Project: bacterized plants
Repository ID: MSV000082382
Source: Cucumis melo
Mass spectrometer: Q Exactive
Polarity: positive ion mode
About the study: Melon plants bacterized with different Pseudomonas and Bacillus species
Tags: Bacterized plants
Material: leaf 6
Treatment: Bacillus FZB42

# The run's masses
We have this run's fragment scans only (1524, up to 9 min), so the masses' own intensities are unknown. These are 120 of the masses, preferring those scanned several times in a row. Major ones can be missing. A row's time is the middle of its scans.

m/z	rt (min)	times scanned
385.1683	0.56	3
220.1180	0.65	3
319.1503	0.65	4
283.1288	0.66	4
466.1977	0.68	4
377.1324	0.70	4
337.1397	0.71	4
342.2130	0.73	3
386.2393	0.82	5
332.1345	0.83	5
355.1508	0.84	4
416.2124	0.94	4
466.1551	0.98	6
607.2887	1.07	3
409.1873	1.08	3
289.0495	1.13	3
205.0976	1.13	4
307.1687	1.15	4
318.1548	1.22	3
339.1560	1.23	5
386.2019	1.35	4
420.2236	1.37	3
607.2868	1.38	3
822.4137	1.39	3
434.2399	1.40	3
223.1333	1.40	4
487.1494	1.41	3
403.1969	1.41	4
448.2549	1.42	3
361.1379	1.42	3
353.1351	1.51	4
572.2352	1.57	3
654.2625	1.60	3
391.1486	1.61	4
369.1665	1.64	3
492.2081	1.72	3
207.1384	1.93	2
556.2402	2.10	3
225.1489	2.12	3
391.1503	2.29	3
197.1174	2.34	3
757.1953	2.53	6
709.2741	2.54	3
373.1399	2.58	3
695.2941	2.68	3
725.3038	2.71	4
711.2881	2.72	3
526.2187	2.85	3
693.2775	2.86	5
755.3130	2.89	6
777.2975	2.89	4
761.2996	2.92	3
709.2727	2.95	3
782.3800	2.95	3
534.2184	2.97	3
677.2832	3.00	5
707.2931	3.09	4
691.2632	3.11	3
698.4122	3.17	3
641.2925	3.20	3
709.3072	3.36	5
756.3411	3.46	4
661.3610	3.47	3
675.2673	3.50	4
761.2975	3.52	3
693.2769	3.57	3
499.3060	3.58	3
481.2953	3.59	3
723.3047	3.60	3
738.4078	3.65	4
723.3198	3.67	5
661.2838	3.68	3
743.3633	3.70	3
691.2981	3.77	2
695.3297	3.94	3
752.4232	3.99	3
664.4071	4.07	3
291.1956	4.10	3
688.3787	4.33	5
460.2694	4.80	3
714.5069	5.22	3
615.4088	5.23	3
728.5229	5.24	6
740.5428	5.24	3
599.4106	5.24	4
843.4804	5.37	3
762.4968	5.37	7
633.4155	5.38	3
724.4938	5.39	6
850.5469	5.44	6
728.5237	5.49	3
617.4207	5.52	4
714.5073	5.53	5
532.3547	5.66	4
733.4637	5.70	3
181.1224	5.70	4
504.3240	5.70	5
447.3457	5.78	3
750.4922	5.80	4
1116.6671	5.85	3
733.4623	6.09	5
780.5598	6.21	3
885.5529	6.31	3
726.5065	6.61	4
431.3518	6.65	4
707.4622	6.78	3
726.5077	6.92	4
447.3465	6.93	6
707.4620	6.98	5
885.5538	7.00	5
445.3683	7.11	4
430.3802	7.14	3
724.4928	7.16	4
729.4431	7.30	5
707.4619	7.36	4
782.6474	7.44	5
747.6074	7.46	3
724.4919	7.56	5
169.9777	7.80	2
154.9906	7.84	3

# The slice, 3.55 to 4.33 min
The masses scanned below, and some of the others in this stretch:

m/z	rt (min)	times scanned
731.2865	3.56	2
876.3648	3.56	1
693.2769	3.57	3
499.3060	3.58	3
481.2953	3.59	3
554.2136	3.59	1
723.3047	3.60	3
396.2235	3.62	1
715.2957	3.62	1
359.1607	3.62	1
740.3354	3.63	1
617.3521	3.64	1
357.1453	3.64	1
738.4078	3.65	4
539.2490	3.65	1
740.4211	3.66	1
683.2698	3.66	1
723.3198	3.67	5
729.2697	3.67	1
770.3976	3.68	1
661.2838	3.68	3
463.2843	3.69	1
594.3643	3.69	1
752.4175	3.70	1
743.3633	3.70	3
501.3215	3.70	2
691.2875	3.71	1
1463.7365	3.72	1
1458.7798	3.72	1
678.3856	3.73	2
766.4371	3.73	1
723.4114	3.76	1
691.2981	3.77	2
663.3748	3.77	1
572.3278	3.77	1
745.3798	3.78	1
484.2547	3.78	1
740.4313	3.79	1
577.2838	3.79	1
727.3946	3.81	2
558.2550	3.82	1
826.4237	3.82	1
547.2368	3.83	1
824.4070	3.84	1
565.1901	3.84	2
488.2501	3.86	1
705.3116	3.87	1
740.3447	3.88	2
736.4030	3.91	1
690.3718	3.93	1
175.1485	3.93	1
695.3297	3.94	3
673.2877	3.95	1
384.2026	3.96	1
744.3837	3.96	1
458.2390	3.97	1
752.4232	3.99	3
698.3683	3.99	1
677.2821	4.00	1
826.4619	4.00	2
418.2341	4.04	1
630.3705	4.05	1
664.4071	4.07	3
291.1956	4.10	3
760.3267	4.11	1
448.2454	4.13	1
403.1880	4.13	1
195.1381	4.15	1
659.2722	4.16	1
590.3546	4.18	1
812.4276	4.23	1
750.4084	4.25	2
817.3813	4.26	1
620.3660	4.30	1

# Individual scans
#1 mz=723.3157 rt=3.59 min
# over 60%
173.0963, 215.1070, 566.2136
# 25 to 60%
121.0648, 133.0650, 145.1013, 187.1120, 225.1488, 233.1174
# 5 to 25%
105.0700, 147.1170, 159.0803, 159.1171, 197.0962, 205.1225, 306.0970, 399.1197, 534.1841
Low-mass fragments fit 159.1171 C12H15+, 147.1170 C11H15+, 145.1013 C11H13+, 121.0648 C8H9O+, 105.0700 C8H9+. Formula: undetermined. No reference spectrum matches.

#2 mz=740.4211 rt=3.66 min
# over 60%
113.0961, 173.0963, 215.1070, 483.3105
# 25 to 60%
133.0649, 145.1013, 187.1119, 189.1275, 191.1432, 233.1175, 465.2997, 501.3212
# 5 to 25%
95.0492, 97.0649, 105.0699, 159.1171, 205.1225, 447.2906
[M+NH4]+ of C38H58O13; a weak lead is Arvenin II, CC(=O)OC(C)(C)CCC(=O)C(C)(O)C1C(O)CC2(C)C3CC=C4C(CC(OC5OC(CO)C(O)C(O)C5O)C(=O)C4(C)C)C3(C)C(=O)CC12C or something close to it. A better scan would help confirm this. Confidence 0.65.
Fragment ions:
  95.0492 C6H7O+
  97.0649 C6H9O+
  105.0699 C8H9+
  113.0961 C7H13O+
  133.0649 C9H9O+
  145.1013 C11H13+
  159.1171 C12H15+
  173.0963 C12H13O+
  187.1119 C13H15O+
  189.1275 C13H17O+
  191.1432 C13H19O+
  205.1225 C13H17O2+
  215.1070 C14H15O2+
  233.1175 C14H17O3+
  483.3105 C30H43O5+
  501.3212 C30H45O6+

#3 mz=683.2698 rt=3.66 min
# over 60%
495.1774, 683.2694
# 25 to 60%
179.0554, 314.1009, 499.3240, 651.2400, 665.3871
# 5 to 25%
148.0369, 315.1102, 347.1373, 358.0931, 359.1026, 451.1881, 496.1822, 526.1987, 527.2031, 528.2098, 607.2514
C35H40N4NaO9+; most likely C35H40N4O9 as [M+Na]+. No structure assigned. Confidence 0.92. Class: Tetrapyrroles and derivatives. Another ion of the same compound would help confirm this.
Fragment ions:
  148.0369 C6H7NNaO2+
  179.0554 C6H11O6+
  314.1009 C15H17NNaO5+
  347.1373 C19H20N2NaO3+
  358.0931 C18H16NO7+
  359.1026 C21H15N2O4+
  528.2098 C28H31N3NaO6+
  607.2514 C33H36N4NaO6+
  683.2694 C35H40N4NaO9+ (precursor)

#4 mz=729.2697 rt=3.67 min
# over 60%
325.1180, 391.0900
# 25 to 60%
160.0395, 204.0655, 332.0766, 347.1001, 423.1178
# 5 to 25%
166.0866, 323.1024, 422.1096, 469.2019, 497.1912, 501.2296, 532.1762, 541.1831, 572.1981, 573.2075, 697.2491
Formula: undetermined. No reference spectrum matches.

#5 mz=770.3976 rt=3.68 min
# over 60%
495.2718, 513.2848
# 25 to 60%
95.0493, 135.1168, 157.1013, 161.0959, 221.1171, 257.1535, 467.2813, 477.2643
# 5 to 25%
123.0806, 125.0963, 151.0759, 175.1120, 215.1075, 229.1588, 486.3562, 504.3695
Ion formula C38H60NO15+; adduct and structure open. Confidence 0.92.
Fragment ions:
  95.0493 C6H7O+
  123.0806 C8H11O+
  125.0963 C8H13O+
  135.1168 C10H15+
  151.0759 C9H11O2+
  157.1013 C12H13+
  161.0959 C11H13O+
  175.1120 C12H15O+
  215.1075 C14H15O2+
  221.1171 C13H17O3+
  229.1588 C16H21O+
  257.1535 C17H21O2+
  467.2813 C29H39O5+
  504.3695 C30H50NO5+
  513.2848 C30H41O7+

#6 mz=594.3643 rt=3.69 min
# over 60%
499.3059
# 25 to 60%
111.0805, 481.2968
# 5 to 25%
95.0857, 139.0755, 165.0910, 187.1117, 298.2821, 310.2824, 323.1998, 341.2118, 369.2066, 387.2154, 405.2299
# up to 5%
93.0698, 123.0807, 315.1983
[M+NH4]+ of C32H48O9; a weak lead is CC(=O)OC(C)(C)C=CC(=O)C(C)(O)C1C(O)CC2(C)C3C(O)C=C4C(CC(O)C(O)C4(C)C)C3(C)C(=O)CC12C or something close to it. Confidence 0.50.
Possible structures for C32H48O9 [M+NH4]+ (probability):
  CC(=O)OC(C)(C)C=CC(=O)C(C)(O)C1C(O)CC2(C)C3C(O)C=C4C(CC(O)C(O)C4(C)C)C3(C)C(=O)CC12C (34%)
  CC(=O)OC1C(C(C)(O)C(=O)C=CC(C)(C)O)C2(C)CC(=O)C3(C)C4CC(O)C(O)C(C)(C)C4=CCC3C2(C)C1O (5%)
  CC(=O)OC(C)(C)C=CC(=O)C(C)(O)C1C(O)CC2(C)C3CC=C(C(C)C)C(CC(=O)CO)C3(CO)C(=O)CC12C (4%)
  CC(=O)OC1C(O)C(C(C)(O)C(=O)C=CC(C)(C)O)C2(C)CC(=O)C3(C)C4CC(O)C(O)C(C)(C)C4=CCC3C12C (4%)
  not listed (53%)
Fragment ions:
  93.0698 C7H9+
  95.0857 C7H11+
  111.0805 C7H11O+
  123.0807 C8H11O+
  139.0755 C8H11O2+
  165.0910 C10H13O2+
  187.1117 C13H15O+
  323.1998 C22H27O2+
  341.2118 C22H29O3+
  387.2154 C23H31O5+
  481.2968 C30H41O5+
  499.3059 C30H43O6+

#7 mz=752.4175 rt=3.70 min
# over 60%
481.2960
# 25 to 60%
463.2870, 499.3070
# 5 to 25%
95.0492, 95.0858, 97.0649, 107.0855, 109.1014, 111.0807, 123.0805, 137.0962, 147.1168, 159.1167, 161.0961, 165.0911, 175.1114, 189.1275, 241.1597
C39H62NO13+; most likely C39H58O13 as [M+NH4]+. No structure assigned. Confidence 0.91. Class: Steroids and steroid derivatives.
Fragment ions:
  95.0492 C6H7O+
  95.0858 C7H11+
  97.0649 C6H9O+
  107.0855 C8H11+
  109.1014 C8H13+
  111.0807 C7H11O+
  123.0805 C8H11O+
  137.0962 C9H13O+
  147.1168 C11H15+
  159.1167 C12H15+
  161.0961 C11H13O+
  165.0911 C10H13O2+
  175.1114 C12H15O+
  189.1275 C13H17O+
  241.1597 C17H21O+
  481.2960 C30H41O5+
  499.3070 C30H43O6+

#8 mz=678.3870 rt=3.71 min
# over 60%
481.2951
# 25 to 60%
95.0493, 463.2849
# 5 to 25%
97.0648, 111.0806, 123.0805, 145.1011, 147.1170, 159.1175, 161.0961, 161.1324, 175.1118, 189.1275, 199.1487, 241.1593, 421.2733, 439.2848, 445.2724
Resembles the [M+NH4]+ spectrum of arvenin III (CC(C)(O)C=CC(=O)C(C)(O)C1C(O)CC2(C)C3CC=C4C(CC(OC5OC(CO)C(O)C(O)C5O)C(=O)C4(C)C)C3(C)C(=O)CC12C, m/z 696.3954); the precursor differs by -H2O. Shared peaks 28, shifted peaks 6. That gives C36H56NO11+. Treat the relationship as a lead only.
Fragment ions:
  95.0493 C6H7O+
  97.0648 C6H9O+
  111.0806 C7H11O+
  123.0805 C8H11O+
  145.1011 C11H13+
  147.1170 C11H15+
  159.1175 C12H15+
  161.0961 C11H13O+
  175.1118 C12H15O+
  189.1275 C13H17O+
  199.1487 C15H19+
  241.1593 C17H21O+
  481.2951 C30H41O5+

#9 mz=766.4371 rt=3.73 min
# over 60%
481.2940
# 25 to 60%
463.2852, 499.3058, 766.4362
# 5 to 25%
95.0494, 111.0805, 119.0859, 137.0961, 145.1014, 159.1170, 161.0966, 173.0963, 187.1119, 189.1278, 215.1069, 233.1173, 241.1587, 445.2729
C40H64NO13+; most likely C40H60O13 as [M+NH4]+. No structure assigned. Confidence 0.92.
Fragment ions:
  95.0494 C6H7O+
  111.0805 C7H11O+
  119.0859 C9H11+
  137.0961 C9H13O+
  145.1014 C11H13+
  159.1170 C12H15+
  161.0966 C11H13O+
  173.0963 C12H13O+
  187.1119 C13H15O+
  189.1278 C13H17O+
  215.1069 C14H15O2+
  233.1173 C14H17O3+
  241.1587 C17H21O+
  481.2940 C30H41O5+
  499.3058 C30H43O6+
  766.4362 C40H64NO13+ (precursor)

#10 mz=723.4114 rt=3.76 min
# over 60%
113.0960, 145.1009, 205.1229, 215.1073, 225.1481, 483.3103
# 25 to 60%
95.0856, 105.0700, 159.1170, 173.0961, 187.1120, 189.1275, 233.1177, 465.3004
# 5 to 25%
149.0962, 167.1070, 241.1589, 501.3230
Ranked ion formulas (unconfirmed): C42H59O10+ 0.69. Top candidate: [M+H]+ of C42H58O10. Under C42H59O10+: peaks explained: 501.3230 C30H45O6+, 483.3103 C30H43O5+, 465.3004 C30H41O4+, 241.1589 C17H21O+, 233.1177 C14H17O3+, 225.1481 C13H21O3+, 215.1073 C14H15O2+, 205.1229 C13H17O2+, 189.1275 C13H17O+, 187.1120 C13H15O+, 173.0961 C12H13O+, 167.1070 C10H15O2+, 159.1170 C12H15+, 149.0962 C10H13O+, 145.1009 C11H13+, 113.0960 C7H13O+, 105.0700 C8H9+, 95.0856 C7H11+. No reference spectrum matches.

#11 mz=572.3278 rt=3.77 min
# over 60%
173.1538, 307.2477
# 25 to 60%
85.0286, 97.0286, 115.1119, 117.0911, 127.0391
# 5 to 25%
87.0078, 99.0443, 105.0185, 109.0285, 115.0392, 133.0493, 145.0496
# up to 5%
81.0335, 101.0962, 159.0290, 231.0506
C25H50NO13+; most likely C25H46O13 as [M+NH4]+. No structure assigned. Confidence 0.95.
Fragment ions:
  81.0335 C5H5O+
  85.0286 C4H5O2+
  87.0078 C3H3O3+
  97.0286 C5H5O2+
  99.0443 C5H7O2+
  101.0962 C6H13O+
  105.0185 C3H5O4+
  109.0285 C6H5O2+
  115.0392 C5H7O3+
  115.1119 C7H15O+
  117.0911 C6H13O2+
  127.0391 C6H7O3+
  133.0493 C5H9O4+
  145.0496 C6H9O4+
  159.0290 C6H7O5+
  173.1538 C10H21O2+
  231.0506 C9H11O7+
  307.2477 C16H35O5+

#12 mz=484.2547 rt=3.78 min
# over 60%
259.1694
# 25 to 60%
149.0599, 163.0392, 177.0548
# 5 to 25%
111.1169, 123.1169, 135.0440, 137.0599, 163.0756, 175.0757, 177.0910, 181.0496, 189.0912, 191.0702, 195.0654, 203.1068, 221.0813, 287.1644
C24H38NO9+; most likely C24H34O9 as [M+NH4]+. No structure assigned. Confidence 0.98.
Fragment ions:
  111.1169 C8H15+
  123.1169 C9H15+
  135.0440 C8H7O2+
  137.0599 C8H9O2+
  149.0599 C9H9O2+
  163.0392 C9H7O3+
  163.0756 C10H11O2+
  175.0757 C11H11O2+
  177.0548 C10H9O3+
  177.0910 C11H13O2+
  181.0496 C9H9O4+
  189.0912 C12H13O2+
  191.0702 C11H11O3+
  195.0654 C10H11O4+
  203.1068 C13H15O2+
  221.0813 C12H13O4+
  259.1694 C17H23O2+
  287.1644 C18H23O3+

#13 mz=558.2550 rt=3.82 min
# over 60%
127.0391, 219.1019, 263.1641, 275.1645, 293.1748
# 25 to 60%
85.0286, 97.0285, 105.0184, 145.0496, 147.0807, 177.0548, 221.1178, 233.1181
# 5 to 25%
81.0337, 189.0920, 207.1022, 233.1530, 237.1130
C26H40NO12+; most likely C26H36O12 as [M+NH4]+. No structure assigned. Confidence 0.98.
Fragment ions:
  81.0337 C5H5O+
  85.0286 C4H5O2+
  97.0285 C5H5O2+
  105.0184 C3H5O4+
  127.0391 C6H7O3+
  145.0496 C6H9O4+
  147.0807 C10H11O+
  177.0548 C10H9O3+
  189.0920 C12H13O2+
  207.1022 C12H15O3+
  219.1019 C13H15O3+
  221.1178 C13H17O3+
  233.1181 C14H17O3+
  233.1530 C15H21O2+
  237.1130 C13H17O4+
  263.1641 C16H23O3+
  275.1645 C17H23O3+
  293.1748 C17H25O4+

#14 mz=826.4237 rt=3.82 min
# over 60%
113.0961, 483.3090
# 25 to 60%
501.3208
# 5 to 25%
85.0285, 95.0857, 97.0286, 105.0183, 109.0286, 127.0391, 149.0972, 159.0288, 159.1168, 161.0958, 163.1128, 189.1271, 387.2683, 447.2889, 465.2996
C41H64NO16+; most likely C41H60O16 as [M+NH4]+. No structure assigned. Confidence 0.98.
Fragment ions:
  85.0285 C4H5O2+
  95.0857 C7H11+
  97.0286 C5H5O2+
  105.0183 C3H5O4+
  109.0286 C6H5O2+
  113.0961 C7H13O+
  127.0391 C6H7O3+
  149.0972 C10H13O+
  159.0288 C6H7O5+
  159.1168 C12H15+
  161.0958 C11H13O+
  163.1128 C11H15O+
  189.1271 C13H17O+
  387.2683 C28H35O+
  447.2889 C30H39O3+
  465.2996 C30H41O4+
  483.3090 C30H43O5+
  501.3208 C30H45O6+

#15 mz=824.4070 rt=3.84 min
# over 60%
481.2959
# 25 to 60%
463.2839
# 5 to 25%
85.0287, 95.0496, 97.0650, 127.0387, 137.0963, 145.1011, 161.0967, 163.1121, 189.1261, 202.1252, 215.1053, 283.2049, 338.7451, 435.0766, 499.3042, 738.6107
C41H62NO16+; most likely C41H58O16 as [M+NH4]+. No structure assigned. Confidence 0.94.
Possible structures for C41H58O16 [M+NH4]+ (probability):
  CC(=O)OC(C)(C)C=CC(=O)C(C)(O)C1C(O)CC2(C)C3CC=C4C(CC(OC5OC(COC(=O)CC(=O)O)C(O)C(O)C5O)C(=O)C4(C)C)C3(C)C(=O)CC12C (in silico) (21%)
  not listed (79%)
Fragment ions:
  85.0287 C4H5O2+
  95.0496 C6H7O+
  97.0650 C6H9O+
  127.0387 C6H7O3+
  137.0963 C9H13O+
  145.1011 C11H13+
  161.0967 C11H13O+
  163.1121 C11H15O+
  283.2049 C20H27O+
  435.0766 C16H19O14+
  463.2839 C30H39O4+
  481.2959 C30H41O5+
  499.3042 C30H43O6+

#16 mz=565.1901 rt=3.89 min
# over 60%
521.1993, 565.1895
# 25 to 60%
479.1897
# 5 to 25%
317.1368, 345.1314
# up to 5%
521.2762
C25H34NaO13+; most likely C25H34O13 as [M+Na]+. No structure assigned. Confidence 0.96.
Fragment ions:
  317.1368 C16H22NaO5+
  345.1314 C17H22NaO6+
  479.1897 C22H32NaO10+
  521.1993 C24H34NaO11+
  565.1895 C25H34NaO13+ (precursor)

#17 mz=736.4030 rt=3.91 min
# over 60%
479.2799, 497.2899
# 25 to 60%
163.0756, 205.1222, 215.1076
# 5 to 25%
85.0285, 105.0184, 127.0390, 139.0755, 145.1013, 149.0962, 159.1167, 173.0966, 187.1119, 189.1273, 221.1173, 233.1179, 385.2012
Low-mass fragments fit 159.1167 C12H15+, 149.0962 C10H13O+, 145.1013 C11H13+, 127.0390 C6H7O3+, 105.0184 C3H5O4+, 85.0285 C4H5O2+. Ranked ion formulas (unconfirmed): C37H58N3O12+ 0.11. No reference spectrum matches.

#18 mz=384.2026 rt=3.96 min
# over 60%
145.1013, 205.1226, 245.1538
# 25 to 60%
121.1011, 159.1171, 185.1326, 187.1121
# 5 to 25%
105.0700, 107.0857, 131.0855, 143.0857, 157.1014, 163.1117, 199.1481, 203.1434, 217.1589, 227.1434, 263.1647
C19H30NO7+; most likely C19H26O7 as [M+NH4]+. No structure assigned. Confidence 0.98.
Fragment ions:
  105.0700 C8H9+
  107.0857 C8H11+
  121.1011 C9H13+
  131.0855 C10H11+
  143.0857 C11H11+
  145.1013 C11H13+
  157.1014 C12H13+
  159.1171 C12H15+
  163.1117 C11H15O+
  185.1326 C14H17+
  187.1121 C13H15O+
  199.1481 C15H19+
  203.1434 C14H19O+
  205.1226 C13H17O2+
  217.1589 C15H21O+
  227.1434 C16H19O+
  245.1538 C16H21O2+
  263.1647 C16H23O3+

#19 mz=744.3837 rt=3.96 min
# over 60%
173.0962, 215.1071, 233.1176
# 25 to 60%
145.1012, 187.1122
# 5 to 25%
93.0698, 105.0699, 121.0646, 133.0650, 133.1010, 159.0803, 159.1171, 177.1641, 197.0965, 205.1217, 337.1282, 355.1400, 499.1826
Low-mass fragments fit 159.1171 C12H15+, 145.1012 C11H13+, 133.1010 C10H13+, 105.0699 C8H9+, 93.0698 C7H9+. Ranked ion formulas (unconfirmed): C36H58NO15+ 0.12. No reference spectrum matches.

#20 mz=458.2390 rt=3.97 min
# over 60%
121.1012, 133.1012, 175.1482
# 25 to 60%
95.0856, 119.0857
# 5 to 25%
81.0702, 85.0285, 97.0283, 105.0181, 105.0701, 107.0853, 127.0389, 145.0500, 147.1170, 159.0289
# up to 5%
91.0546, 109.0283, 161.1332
C22H36NO9+; most likely C22H32O9 as [M+NH4]+. No structure assigned. Confidence 0.90.
Fragment ions:
  81.0702 C6H9+
  85.0285 C4H5O2+
  91.0546 C7H7+
  95.0856 C7H11+
  97.0283 C5H5O2+
  105.0181 C3H5O4+
  105.0701 C8H9+
  107.0853 C8H11+
  109.0283 C6H5O2+
  119.0857 C9H11+
  121.1012 C9H13+
  127.0389 C6H7O3+
  133.1012 C10H13+
  145.0500 C6H9O4+
  147.1170 C11H15+
  159.0289 C6H7O5+
  161.1332 C12H17+
  175.1482 C13H19+

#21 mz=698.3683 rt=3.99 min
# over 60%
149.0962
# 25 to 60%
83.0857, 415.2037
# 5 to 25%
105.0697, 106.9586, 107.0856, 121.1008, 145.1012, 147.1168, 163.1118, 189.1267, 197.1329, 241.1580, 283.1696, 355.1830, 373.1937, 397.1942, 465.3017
Low-mass fragments fit 163.1118 C11H15O+, 149.0962 C10H13O+, 147.1168 C11H15+, 145.1012 C11H13+, 121.1008 C9H13+, 107.0856 C8H11+, 105.0697 C8H9+, 83.0857 C6H11+. Ranked ion formulas (unconfirmed): C35H57NO11P+ 0.12. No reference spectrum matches.

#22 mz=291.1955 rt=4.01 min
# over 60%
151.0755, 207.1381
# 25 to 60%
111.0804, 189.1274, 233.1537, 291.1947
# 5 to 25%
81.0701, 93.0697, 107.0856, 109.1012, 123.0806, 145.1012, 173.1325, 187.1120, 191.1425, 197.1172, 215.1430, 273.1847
Ion formula C18H27O3+; adduct and structure open. Confidence 0.99.
Fragment ions:
  81.0701 C6H9+
  93.0697 C7H9+
  107.0856 C8H11+
  109.1012 C8H13+
  111.0804 C7H11O+
  123.0806 C8H11O+
  145.1012 C11H13+
  151.0755 C9H11O2+
  173.1325 C13H17+
  187.1120 C13H15O+
  189.1274 C13H17O+
  191.1425 C13H19O+
  197.1172 C11H17O3+
  207.1381 C13H19O2+
  215.1430 C15H19O+
  233.1537 C15H21O2+
  273.1847 C18H25O2+
  291.1947 C18H27O3+ (precursor)

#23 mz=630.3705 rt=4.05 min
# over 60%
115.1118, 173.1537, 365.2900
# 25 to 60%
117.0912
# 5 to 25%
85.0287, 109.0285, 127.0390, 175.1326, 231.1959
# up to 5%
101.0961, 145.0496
Ion formula probably C28H56NO14+. Confidence 0.62.
Fragment ions:
  85.0287 C4H5O2+
  101.0961 C6H13O+
  109.0285 C6H5O2+
  115.1118 C7H15O+
  117.0912 C6H13O2+
  127.0390 C6H7O3+
  145.0496 C6H9O4+
  173.1537 C10H21O2+
  175.1326 C9H19O3+
  231.1959 C13H27O3+
  365.2900 C19H41O6+

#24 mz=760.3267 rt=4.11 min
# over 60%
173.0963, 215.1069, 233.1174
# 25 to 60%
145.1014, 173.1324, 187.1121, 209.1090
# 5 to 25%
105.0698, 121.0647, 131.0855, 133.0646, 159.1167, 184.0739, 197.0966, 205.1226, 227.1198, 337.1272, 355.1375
Low-mass fragments fit 173.1324 C13H17+, 159.1167 C12H15+, 145.1014 C11H13+, 131.0855 C10H11+, 121.0647 C8H9O+, 105.0698 C8H9+. Formula: undetermined. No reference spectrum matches.

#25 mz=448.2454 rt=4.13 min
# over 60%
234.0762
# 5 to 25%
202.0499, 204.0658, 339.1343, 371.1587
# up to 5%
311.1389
Ranked ion formulas (unconfirmed): C19H40NNaO7P+ 0.30. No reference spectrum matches.

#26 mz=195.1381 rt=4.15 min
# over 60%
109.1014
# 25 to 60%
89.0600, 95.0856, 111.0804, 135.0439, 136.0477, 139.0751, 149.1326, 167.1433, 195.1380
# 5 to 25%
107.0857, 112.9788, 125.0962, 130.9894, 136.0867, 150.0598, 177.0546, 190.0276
Ion formula C12H19O2+; adduct and structure open. Confidence 1.00.
Fragment ions:
  95.0856 C7H11+
  107.0857 C8H11+
  109.1014 C8H13+
  111.0804 C7H11O+
  125.0962 C8H13O+
  139.0751 C8H11O2+
  149.1326 C11H17+
  167.1433 C11H19O+
  195.1380 C12H19O2+ (precursor)

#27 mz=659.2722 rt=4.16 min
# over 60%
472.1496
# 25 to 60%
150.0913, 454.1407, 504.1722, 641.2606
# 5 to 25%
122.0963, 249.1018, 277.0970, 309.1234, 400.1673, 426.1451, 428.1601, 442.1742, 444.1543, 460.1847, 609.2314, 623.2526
C35H39N4O9+; most likely C35H38N4O9 as [M+H]+. No structure assigned. Confidence 1.00. Class: Tetrapyrroles and derivatives.
Fragment ions:
  122.0963 C8H12N+
  150.0913 C9H12NO+
  249.1018 C16H13N2O+
  277.0970 C17H13N2O2+
  309.1234 C18H17N2O3+
  426.1451 C25H20N3O4+
  428.1601 C25H22N3O4+
  442.1742 C23H26N2O7+•
  444.1543 C25H22N3O5+
  454.1407 C26H20N3O5+
  472.1496 C26H22N3O6+
  623.2526 C35H35N4O7+
  641.2606 C35H37N4O8+

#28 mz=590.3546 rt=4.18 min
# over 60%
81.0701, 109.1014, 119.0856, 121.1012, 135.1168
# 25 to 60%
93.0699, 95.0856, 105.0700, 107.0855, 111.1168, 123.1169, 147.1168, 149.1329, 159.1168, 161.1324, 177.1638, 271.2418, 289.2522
Level 3: related to the [M+NH4]+ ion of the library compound, C=C1C(OC2OC(CO)C(O)C(O)C2O)CC2C(C)(C)C(O)CCC2(C)C1CCC(C)=CCOC(=O)CC(=O)O, with +H2 (+2.0157 Da). (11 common, 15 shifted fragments) That gives C29H48O11 ([M+NH4]+). The link is tentative.
Fragment ions:
  81.0701 C6H9+
  93.0699 C7H9+
  95.0856 C7H11+
  105.0700 C8H9+
  107.0855 C8H11+
  109.1014 C8H13+
  111.1168 C8H15+
  119.0856 C9H11+
  121.1012 C9H13+
  123.1169 C9H15+
  135.1168 C10H15+
  147.1168 C11H15+
  149.1329 C11H17+
  159.1168 C12H15+
  161.1324 C12H17+
  177.1638 C13H21+
  271.2418 C20H31+

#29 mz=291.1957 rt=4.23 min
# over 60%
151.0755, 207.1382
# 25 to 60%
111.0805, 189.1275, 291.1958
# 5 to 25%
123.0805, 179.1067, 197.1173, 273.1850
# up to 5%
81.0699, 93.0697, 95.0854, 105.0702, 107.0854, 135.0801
Ion formula C18H27O3+; adduct and structure open. Confidence 0.97.
Fragment ions:
  81.0699 C6H9+
  93.0697 C7H9+
  95.0854 C7H11+
  105.0702 C8H9+
  107.0854 C8H11+
  111.0805 C7H11O+
  123.0805 C8H11O+
  135.0801 C9H11O+
  151.0755 C9H11O2+
  179.1067 C11H15O2+
  189.1275 C13H17O+
  197.1173 C11H17O3+
  207.1382 C13H19O2+
  273.1850 C18H25O2+
  291.1958 C18H27O3+ (precursor)

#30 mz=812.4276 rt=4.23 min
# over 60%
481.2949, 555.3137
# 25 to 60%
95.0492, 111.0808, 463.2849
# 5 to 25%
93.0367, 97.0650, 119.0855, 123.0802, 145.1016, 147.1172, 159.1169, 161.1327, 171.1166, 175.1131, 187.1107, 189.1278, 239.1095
Low-mass fragments fit 171.1166 C13H15+, 161.1327 C12H17+, 159.1169 C12H15+, 147.1172 C11H15+, 145.1016 C11H13+, 119.0855 C9H11+, 111.0808 C7H11O+, 97.0650 C6H9O+, 95.0492 C6H7O+. Formula: undetermined. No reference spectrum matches.

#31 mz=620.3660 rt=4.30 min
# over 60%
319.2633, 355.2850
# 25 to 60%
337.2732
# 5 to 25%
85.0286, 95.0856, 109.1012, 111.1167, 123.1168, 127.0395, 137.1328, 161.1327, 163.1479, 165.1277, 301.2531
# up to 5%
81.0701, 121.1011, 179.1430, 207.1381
C30H54NO12+; most likely C30H50O12 as [M+NH4]+. No structure assigned. Another ion of the same compound would help confirm this. Confidence 0.75.
Fragment ions:
  81.0701 C6H9+
  85.0286 C4H5O2+
  95.0856 C7H11+
  109.1012 C8H13+
  111.1167 C8H15+
  121.1011 C9H13+
  123.1168 C9H15+
  127.0395 C6H7O3+
  137.1328 C10H17+
  161.1327 C12H17+
  163.1479 C12H19+
  165.1277 C11H17O+
  179.1430 C12H19O+
  207.1381 C13H19O2+
  301.2531 C21H33O+
  319.2633 C21H35O2+
  337.2732 C21H37O3+
  355.2850 C21H39O4+

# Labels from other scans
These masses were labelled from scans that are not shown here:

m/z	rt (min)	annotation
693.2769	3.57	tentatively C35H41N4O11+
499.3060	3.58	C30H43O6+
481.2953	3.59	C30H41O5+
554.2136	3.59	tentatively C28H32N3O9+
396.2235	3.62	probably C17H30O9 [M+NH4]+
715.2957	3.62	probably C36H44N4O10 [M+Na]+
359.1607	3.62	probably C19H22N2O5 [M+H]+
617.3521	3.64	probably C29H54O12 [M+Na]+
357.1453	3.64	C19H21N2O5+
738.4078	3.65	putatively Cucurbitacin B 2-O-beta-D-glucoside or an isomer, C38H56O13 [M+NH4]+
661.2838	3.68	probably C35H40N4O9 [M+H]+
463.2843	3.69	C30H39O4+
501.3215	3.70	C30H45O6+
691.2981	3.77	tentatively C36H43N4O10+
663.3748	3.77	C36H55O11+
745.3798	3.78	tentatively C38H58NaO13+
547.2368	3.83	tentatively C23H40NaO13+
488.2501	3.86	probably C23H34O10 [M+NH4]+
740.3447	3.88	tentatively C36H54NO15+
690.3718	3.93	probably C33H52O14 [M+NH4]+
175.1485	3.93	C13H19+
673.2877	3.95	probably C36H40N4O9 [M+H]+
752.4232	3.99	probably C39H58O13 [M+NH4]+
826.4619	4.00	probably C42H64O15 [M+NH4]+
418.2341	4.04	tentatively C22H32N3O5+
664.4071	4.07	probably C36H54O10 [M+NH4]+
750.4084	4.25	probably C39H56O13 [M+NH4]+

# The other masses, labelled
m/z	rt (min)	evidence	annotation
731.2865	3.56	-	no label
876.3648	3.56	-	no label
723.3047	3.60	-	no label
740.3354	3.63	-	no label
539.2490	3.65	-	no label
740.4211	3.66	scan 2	tentatively Arvenin II or an isomer, C38H58O13 [M+NH4]+
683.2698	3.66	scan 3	probably C35H40N4O9 [M+Na]+
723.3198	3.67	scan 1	no label
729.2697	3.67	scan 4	no label
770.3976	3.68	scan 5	C38H60NO15+
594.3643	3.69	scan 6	tentatively CC(=O)OC(C)(C)C=CC(=O)C(C)(O)C1C(O)CC2(C)C3C(O)C=C4C(CC(O)C(O)C4(C)C)C3(C)C(=O)CC12C or an isomer, C32H48O9 [M+NH4]+
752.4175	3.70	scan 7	probably C39H58O13 [M+NH4]+
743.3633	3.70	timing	probably [M+Na]+ of the molecule that gives 738.4078 (putatively Cucurbitacin B 2-O-beta-D-glucoside or an isomer)
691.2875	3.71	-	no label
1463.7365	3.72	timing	probably [2M+Na]+ of the molecule that gives 738.4078 (putatively Cucurbitacin B 2-O-beta-D-glucoside or an isomer)
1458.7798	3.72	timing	probably [2M+NH4]+ of the molecule that gives 738.4078 (putatively Cucurbitacin B 2-O-beta-D-glucoside or an isomer)
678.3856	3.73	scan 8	C36H56NO11+
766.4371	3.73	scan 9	probably C40H60O13 [M+NH4]+
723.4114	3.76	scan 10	no label
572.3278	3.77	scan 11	probably C25H46O13 [M+NH4]+
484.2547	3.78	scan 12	probably C24H34O9 [M+NH4]+
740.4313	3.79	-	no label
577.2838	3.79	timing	probably [M+Na]+ of the molecule that gives 572.3278 (C25H46O13)
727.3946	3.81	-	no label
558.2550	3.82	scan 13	probably C26H36O12 [M+NH4]+
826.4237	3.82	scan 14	probably C41H60O16 [M+NH4]+
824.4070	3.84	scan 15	probably C41H58O16 [M+NH4]+
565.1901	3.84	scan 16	probably C25H34O13 [M+Na]+
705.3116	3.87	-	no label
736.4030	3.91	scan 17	no label
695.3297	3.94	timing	probably [M+Na]+ of the molecule that gives 690.3718 (C33H52O14)
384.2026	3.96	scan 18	probably C19H26O7 [M+NH4]+
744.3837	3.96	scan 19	no label
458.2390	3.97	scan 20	probably C22H32O9 [M+NH4]+
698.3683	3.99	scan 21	no label
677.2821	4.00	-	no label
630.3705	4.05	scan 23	tentatively C28H56NO14+
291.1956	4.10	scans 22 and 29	C18H27O3+
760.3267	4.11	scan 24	no label
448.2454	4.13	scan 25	no label
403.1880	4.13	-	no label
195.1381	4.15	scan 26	C12H19O2+
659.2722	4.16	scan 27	probably C35H38N4O9 [M+H]+
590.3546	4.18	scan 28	probably C29H48O11 [M+NH4]+
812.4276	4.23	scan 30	no label
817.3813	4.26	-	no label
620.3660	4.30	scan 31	probably C30H50O12 [M+NH4]+

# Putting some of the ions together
- At 3.65 min, 4 masses probably come from one molecule, putatively Cucurbitacin B 2-O-beta-D-glucoside or an isomer (C38H56O13): 738.4078 [M+NH4]+, 743.3633 [M+Na]+, 1463.7365 [2M+Na]+ and 1458.7798 [2M+NH4]+.
- At 3.77 min, 2 masses probably come from one molecule, C25H46O13: 572.3278 [M+NH4]+ and 577.2838 [M+Na]+.
- At 3.93 min, 2 masses probably come from one molecule, C33H52O14: 690.3718 [M+NH4]+ and 695.3297 [M+Na]+.